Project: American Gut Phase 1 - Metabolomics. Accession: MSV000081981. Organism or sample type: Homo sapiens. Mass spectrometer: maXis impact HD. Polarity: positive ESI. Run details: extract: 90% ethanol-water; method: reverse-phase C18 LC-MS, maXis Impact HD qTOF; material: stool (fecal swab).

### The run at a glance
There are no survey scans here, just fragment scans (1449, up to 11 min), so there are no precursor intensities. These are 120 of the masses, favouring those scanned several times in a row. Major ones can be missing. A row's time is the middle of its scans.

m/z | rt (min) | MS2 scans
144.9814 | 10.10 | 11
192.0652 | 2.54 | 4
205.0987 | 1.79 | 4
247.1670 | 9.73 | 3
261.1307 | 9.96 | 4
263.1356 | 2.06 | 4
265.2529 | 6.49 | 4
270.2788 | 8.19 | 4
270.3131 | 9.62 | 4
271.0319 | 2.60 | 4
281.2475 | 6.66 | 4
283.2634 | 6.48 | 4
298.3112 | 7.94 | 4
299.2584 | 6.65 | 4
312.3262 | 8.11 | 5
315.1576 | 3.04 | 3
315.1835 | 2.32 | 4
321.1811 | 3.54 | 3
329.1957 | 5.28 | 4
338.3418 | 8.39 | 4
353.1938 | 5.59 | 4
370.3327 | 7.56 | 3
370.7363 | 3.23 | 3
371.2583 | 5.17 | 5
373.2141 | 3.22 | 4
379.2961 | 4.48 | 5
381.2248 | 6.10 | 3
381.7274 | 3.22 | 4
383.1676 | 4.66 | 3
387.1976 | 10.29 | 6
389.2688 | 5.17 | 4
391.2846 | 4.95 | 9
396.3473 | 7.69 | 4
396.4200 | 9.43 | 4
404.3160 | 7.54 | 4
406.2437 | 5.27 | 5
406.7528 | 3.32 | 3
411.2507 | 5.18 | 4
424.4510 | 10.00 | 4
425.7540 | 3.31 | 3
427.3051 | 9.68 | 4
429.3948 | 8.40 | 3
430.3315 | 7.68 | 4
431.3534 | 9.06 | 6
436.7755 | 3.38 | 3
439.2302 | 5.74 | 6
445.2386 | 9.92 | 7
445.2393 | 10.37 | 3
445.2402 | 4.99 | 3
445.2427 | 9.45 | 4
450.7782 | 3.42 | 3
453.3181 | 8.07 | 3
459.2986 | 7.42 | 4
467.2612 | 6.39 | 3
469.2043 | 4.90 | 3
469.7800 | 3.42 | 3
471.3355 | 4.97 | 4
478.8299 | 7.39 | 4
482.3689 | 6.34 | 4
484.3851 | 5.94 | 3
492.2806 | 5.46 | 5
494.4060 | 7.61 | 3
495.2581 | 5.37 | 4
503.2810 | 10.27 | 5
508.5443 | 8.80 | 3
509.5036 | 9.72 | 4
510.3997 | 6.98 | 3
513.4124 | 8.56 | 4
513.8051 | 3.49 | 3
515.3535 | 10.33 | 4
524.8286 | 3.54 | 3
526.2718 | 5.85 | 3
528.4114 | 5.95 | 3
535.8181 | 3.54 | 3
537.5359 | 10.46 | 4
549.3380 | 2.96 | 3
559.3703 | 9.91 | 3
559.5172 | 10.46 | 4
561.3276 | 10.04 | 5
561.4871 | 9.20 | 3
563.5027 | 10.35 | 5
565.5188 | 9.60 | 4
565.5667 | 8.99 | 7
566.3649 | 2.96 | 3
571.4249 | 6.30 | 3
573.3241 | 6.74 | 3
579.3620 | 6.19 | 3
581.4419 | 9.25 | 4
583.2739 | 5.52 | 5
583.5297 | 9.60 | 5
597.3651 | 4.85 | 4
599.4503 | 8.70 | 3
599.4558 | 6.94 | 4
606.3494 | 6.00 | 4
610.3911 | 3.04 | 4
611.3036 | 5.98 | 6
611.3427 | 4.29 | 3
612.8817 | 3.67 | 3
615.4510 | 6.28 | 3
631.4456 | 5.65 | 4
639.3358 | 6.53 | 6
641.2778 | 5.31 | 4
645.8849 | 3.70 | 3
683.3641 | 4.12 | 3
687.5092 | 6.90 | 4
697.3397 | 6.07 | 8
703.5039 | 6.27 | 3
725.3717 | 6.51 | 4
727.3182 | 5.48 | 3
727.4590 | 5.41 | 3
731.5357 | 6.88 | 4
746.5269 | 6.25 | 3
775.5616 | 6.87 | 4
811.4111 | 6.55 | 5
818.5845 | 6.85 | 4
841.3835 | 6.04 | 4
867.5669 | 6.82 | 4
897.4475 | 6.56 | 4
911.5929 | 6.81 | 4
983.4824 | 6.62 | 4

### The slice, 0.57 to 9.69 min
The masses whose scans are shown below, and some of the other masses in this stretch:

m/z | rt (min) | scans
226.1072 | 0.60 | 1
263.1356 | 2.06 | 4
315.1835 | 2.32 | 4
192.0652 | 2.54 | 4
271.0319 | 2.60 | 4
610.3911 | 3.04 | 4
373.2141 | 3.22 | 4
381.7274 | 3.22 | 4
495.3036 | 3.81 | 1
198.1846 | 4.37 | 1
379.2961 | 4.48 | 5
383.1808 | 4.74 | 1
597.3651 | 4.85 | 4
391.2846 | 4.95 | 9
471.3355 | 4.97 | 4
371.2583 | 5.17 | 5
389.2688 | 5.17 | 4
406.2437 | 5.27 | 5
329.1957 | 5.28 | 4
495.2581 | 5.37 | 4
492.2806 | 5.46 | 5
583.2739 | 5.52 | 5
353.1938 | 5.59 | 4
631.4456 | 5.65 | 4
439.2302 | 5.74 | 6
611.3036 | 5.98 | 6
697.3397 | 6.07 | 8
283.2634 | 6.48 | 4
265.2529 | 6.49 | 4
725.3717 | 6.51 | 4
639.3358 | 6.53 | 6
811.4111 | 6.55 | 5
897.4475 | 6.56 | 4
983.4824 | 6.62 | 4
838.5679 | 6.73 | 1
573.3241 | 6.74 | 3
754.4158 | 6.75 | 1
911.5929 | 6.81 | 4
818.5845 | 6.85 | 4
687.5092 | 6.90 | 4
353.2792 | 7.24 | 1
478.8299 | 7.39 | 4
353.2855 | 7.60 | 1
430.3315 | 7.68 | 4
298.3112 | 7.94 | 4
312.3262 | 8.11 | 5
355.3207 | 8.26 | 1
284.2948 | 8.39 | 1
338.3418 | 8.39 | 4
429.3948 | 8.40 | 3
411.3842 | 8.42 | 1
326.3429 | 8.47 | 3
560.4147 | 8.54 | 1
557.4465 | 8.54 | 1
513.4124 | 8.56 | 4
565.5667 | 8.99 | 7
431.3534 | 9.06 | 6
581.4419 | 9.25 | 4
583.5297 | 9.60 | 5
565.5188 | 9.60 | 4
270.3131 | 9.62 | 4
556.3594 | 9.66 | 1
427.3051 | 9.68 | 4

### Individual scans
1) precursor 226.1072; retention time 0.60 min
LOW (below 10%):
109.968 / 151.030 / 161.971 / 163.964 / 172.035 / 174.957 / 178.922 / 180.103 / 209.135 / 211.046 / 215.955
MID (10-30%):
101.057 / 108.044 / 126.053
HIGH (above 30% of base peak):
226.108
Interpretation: Tentative composition C11H16NO4+.

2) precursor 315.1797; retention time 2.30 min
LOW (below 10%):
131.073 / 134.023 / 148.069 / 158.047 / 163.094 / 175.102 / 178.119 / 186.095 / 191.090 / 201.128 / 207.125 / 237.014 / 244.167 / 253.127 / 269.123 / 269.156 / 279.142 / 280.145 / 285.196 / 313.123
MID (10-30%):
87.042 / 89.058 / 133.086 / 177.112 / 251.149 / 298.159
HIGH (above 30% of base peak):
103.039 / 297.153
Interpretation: Fragments with one fitting formula: 133.086 C6H13O3+, 103.039 C4H7O3+. Commonly read as 133.086 (polyethylene glycol unit), though other structures fit. No formula scored well. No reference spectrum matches.

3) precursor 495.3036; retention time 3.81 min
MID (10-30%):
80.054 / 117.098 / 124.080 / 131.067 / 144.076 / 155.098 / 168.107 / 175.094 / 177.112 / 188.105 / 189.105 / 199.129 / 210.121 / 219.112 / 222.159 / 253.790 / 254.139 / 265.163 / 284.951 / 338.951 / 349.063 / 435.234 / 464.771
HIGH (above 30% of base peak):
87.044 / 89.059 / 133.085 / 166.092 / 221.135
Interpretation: Fragments with one fitting formula: 144.076 C5H10N3O2+, 89.059 C4H9O2+, 87.044 C4H7O2+. Commonly read as 89.059 (polyethylene glycol unit), though other structures fit. No formula scored well. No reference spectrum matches.

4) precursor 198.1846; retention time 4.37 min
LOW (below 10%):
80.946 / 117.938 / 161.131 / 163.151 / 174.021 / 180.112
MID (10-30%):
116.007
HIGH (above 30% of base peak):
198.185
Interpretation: Tentative composition C12H24NO+. A better scan would help confirm this.

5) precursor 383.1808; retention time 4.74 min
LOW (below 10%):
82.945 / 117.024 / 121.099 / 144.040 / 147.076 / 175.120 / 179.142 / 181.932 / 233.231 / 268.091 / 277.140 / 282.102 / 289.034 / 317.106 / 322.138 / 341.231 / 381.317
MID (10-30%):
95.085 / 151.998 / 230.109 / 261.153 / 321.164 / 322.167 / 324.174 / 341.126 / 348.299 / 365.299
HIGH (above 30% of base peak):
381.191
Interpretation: Fragments with one fitting formula: 147.076 C5H11N2O3+, 95.085 C7H11+. No formula scored well. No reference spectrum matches.

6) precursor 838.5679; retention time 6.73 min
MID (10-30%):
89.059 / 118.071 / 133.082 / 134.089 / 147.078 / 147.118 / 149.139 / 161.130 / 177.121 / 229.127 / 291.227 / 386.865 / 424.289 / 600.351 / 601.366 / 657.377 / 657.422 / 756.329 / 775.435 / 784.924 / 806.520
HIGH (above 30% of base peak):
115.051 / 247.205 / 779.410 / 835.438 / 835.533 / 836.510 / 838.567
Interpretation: Fragments with one fitting formula: 149.139 C5H17N4O+, 89.059 C4H9O2+. Commonly read as 89.059 (polyethylene glycol unit), though other structures fit. No formula scored well. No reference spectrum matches.

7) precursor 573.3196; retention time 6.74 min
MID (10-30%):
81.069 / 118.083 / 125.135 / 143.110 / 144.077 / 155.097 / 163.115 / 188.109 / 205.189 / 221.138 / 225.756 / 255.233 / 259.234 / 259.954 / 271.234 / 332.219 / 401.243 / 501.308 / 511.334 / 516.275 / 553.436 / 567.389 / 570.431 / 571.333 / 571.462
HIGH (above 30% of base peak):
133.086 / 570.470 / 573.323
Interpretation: Fragments with one fitting formula: 133.086 C6H13O3+, 81.069 C6H9+. Commonly read as 133.086 (polyethylene glycol unit), though other structures fit. No formula scored well. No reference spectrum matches.

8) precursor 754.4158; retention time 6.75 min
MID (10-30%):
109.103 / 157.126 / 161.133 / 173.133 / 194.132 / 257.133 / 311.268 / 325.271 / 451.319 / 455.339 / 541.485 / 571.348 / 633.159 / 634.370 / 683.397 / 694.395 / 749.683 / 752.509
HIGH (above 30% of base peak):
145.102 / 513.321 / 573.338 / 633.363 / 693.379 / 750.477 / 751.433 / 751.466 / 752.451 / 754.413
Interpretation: Tentative composition C43H56N5O7+.
Fragment ions: m/z 145.102 C11H13+; m/z 161.133 C12H17+; m/z 173.133 C13H17+; m/z 311.268 C18H35N2O2+; m/z 451.319 C30H43O3+; m/z 571.348 C31H47N4O6+; m/z 573.338 C40H45O3+; m/z 633.363 C36H49N4O6+; m/z 693.379 C42H51N3O6+•; m/z 694.395 C41H52N5O5+ (C2H4O2 lost); m/z 754.413 C43H56N5O7+ precursor
Candidates for C43H55N5O7 [M+H]+, with the chance of each: 0.26 Vindesine, CCC1(O)CC2CN(CCc3c([nH]c4ccccc34)C(C(=O)OC)(c3cc4c(cc3OC)N(C)C3C(O)(C(N)=O)C(O)C5(CC)C=CCN6CCC43C65)C2)C1; 0.74 other

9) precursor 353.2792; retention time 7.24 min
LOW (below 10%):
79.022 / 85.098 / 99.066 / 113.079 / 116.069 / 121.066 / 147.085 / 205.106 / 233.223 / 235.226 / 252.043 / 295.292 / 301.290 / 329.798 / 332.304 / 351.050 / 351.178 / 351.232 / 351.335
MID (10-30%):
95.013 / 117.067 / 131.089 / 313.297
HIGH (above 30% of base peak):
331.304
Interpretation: Fragments with one fitting formula: 99.066 C3H7N4+, 95.013 C5H3O2+. No formula scored well. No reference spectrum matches.

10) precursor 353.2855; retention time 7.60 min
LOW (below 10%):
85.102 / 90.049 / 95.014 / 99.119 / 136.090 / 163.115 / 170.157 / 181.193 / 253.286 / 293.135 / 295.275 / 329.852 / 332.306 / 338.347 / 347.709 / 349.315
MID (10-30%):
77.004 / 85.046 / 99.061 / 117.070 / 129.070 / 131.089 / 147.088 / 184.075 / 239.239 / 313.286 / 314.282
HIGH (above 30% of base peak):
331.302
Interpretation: Fragments with one fitting formula: 129.070 C10H9+, 117.070 C9H9+, 95.014 C5H3O2+. No formula scored well. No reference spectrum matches.

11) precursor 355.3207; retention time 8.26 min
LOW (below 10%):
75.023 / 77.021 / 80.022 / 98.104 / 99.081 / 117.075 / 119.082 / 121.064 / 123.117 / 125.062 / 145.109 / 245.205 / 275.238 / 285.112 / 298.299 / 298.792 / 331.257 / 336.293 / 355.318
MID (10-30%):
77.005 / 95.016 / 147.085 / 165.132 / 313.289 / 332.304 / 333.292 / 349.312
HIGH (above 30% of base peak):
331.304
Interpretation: Fragments with one fitting formula: 123.117 C9H15+, 99.081 C6H11O+. No formula scored well. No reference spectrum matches.

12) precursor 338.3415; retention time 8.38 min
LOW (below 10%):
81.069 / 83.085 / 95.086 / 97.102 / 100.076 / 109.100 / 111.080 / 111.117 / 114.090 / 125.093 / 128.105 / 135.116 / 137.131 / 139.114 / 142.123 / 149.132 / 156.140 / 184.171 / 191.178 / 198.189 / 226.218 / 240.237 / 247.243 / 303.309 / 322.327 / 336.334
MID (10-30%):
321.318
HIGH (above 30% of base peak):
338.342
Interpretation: The ion is C22H44NO+.

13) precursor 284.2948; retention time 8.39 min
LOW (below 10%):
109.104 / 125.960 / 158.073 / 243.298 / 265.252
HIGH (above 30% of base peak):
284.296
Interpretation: The ion is C18H38NO+.

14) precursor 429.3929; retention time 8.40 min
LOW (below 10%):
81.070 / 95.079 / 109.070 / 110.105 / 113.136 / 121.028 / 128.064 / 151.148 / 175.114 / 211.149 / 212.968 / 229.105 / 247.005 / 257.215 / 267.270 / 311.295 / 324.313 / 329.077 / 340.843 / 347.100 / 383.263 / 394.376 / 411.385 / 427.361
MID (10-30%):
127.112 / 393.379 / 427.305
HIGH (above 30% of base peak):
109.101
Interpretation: The ion is C26H53O4+. A better scan would help confirm this.
Fragment ions: m/z 81.070 C6H9+; m/z 109.101 C8H13+; m/z 127.112 C8H15O+

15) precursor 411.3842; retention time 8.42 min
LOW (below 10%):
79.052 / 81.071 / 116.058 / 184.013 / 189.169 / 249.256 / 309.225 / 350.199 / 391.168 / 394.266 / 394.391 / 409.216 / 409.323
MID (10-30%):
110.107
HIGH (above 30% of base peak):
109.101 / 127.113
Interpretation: The ion is C26H51O3+. A better scan would help confirm this.
Fragment ions: m/z 109.101 C8H13+; m/z 249.256 C18H33+

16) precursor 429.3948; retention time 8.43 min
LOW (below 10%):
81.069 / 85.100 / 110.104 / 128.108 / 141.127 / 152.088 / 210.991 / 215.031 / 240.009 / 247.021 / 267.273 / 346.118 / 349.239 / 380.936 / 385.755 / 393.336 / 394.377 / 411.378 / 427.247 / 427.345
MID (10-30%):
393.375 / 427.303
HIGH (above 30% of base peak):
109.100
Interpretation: Tentative composition C26H53O4+. A better scan would help confirm this.

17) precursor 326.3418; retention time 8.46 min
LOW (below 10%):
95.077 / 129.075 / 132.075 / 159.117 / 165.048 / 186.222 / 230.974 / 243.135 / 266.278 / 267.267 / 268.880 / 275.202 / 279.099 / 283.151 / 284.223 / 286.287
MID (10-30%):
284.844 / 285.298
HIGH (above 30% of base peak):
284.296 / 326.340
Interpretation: The ion is C21H44NO+. A better scan would help confirm this.

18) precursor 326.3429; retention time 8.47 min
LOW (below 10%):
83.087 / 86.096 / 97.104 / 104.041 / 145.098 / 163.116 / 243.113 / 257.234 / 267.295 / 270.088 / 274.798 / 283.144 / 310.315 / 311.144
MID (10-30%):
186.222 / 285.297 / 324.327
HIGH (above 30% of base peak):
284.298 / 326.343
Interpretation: Tentative composition C21H44NO+. A better scan would help confirm this.

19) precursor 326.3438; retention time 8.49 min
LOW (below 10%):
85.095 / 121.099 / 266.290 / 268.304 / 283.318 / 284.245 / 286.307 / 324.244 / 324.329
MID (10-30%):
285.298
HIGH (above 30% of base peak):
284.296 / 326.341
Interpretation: Tentative composition C21H44NO+. A better scan would help confirm this.

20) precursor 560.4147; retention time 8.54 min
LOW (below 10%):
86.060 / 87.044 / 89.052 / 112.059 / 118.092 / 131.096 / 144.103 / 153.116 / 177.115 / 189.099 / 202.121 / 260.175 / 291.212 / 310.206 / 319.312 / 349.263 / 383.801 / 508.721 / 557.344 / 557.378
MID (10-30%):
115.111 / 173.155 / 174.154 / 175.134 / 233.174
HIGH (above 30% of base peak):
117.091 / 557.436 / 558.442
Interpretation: Fragments with one fitting formula: 117.091 C6H13O2+, 87.044 C4H7O2+, 86.060 C4H8NO+. No formula scored well. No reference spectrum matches.

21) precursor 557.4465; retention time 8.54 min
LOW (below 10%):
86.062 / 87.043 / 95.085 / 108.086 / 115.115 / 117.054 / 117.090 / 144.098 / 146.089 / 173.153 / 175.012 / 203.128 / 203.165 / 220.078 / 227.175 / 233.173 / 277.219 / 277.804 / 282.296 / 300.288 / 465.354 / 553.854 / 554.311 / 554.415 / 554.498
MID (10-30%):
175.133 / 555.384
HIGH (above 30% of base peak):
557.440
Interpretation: Fragments with one fitting formula: 117.054 C5H9O3+, 95.085 C7H11+, 87.043 C4H7O2+. No formula scored well. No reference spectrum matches.

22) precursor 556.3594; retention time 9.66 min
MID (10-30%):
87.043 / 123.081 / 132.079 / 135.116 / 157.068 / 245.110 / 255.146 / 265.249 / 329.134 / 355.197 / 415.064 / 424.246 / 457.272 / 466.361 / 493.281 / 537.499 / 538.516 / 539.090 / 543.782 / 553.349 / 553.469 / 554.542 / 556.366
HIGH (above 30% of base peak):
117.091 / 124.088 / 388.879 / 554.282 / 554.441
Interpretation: Fragments with one fitting formula: 123.081 C8H11O+, 117.091 C6H13O2+, 87.043 C4H7O2+. No formula scored well. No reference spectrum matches.

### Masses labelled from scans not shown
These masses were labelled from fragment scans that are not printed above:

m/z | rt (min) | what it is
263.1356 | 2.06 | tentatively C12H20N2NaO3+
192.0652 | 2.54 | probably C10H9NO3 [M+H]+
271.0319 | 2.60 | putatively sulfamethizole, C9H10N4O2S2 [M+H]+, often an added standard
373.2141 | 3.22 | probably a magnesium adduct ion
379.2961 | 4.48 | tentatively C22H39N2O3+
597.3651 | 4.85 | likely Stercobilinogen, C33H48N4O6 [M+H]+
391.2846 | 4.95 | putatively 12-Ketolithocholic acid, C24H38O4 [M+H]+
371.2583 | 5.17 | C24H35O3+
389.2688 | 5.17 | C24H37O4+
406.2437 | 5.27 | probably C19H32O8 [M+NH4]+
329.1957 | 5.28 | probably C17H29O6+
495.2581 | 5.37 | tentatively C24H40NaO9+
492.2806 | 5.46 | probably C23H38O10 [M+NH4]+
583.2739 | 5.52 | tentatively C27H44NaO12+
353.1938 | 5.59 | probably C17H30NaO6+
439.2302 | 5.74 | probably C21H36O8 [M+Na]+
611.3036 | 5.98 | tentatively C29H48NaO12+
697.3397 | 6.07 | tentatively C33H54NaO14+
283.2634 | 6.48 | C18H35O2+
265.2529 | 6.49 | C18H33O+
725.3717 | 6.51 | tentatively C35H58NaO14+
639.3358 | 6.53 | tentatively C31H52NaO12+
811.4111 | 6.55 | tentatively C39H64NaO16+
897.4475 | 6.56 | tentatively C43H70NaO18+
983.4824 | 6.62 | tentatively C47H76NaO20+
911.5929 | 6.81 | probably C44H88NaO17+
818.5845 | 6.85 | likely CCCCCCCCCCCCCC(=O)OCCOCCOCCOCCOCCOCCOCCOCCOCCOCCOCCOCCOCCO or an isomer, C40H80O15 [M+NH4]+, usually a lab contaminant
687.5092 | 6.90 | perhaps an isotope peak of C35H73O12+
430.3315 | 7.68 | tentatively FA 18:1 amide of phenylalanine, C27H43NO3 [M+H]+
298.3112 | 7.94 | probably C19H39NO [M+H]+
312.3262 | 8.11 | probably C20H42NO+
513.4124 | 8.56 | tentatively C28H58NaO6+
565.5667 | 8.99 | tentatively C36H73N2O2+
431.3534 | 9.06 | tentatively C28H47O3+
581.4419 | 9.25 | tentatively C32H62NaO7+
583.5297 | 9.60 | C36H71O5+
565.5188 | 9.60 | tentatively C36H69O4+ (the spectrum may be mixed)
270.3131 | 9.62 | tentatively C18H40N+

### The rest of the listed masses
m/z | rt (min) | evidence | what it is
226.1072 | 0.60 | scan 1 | tentatively C11H16NO4+
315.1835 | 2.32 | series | likely an ethoxylated polymer, one of a series with steps of C2H4O
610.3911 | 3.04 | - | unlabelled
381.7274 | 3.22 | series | likely an ethoxylated polymer, one of a series with steps of C2H4O
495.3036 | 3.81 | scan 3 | unlabelled
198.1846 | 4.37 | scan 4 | tentatively C12H24NO+
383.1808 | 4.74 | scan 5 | unlabelled
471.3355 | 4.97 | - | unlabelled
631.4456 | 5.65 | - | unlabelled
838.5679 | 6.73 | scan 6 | unlabelled
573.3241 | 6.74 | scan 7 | unlabelled
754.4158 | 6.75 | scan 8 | tentatively C43H56N5O7+
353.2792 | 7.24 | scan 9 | unlabelled
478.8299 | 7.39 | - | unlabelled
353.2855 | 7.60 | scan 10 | unlabelled
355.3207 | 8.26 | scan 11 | unlabelled
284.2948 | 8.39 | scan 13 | probably C18H38NO+
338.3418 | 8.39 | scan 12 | probably C22H44NO+
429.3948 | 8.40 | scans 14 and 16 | probably C26H53O4+
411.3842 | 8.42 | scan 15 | probably C26H51O3+
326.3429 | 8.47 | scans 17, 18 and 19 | probably C21H44NO+
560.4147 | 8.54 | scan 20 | unlabelled
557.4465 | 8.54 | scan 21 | unlabelled
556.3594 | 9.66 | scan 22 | unlabelled
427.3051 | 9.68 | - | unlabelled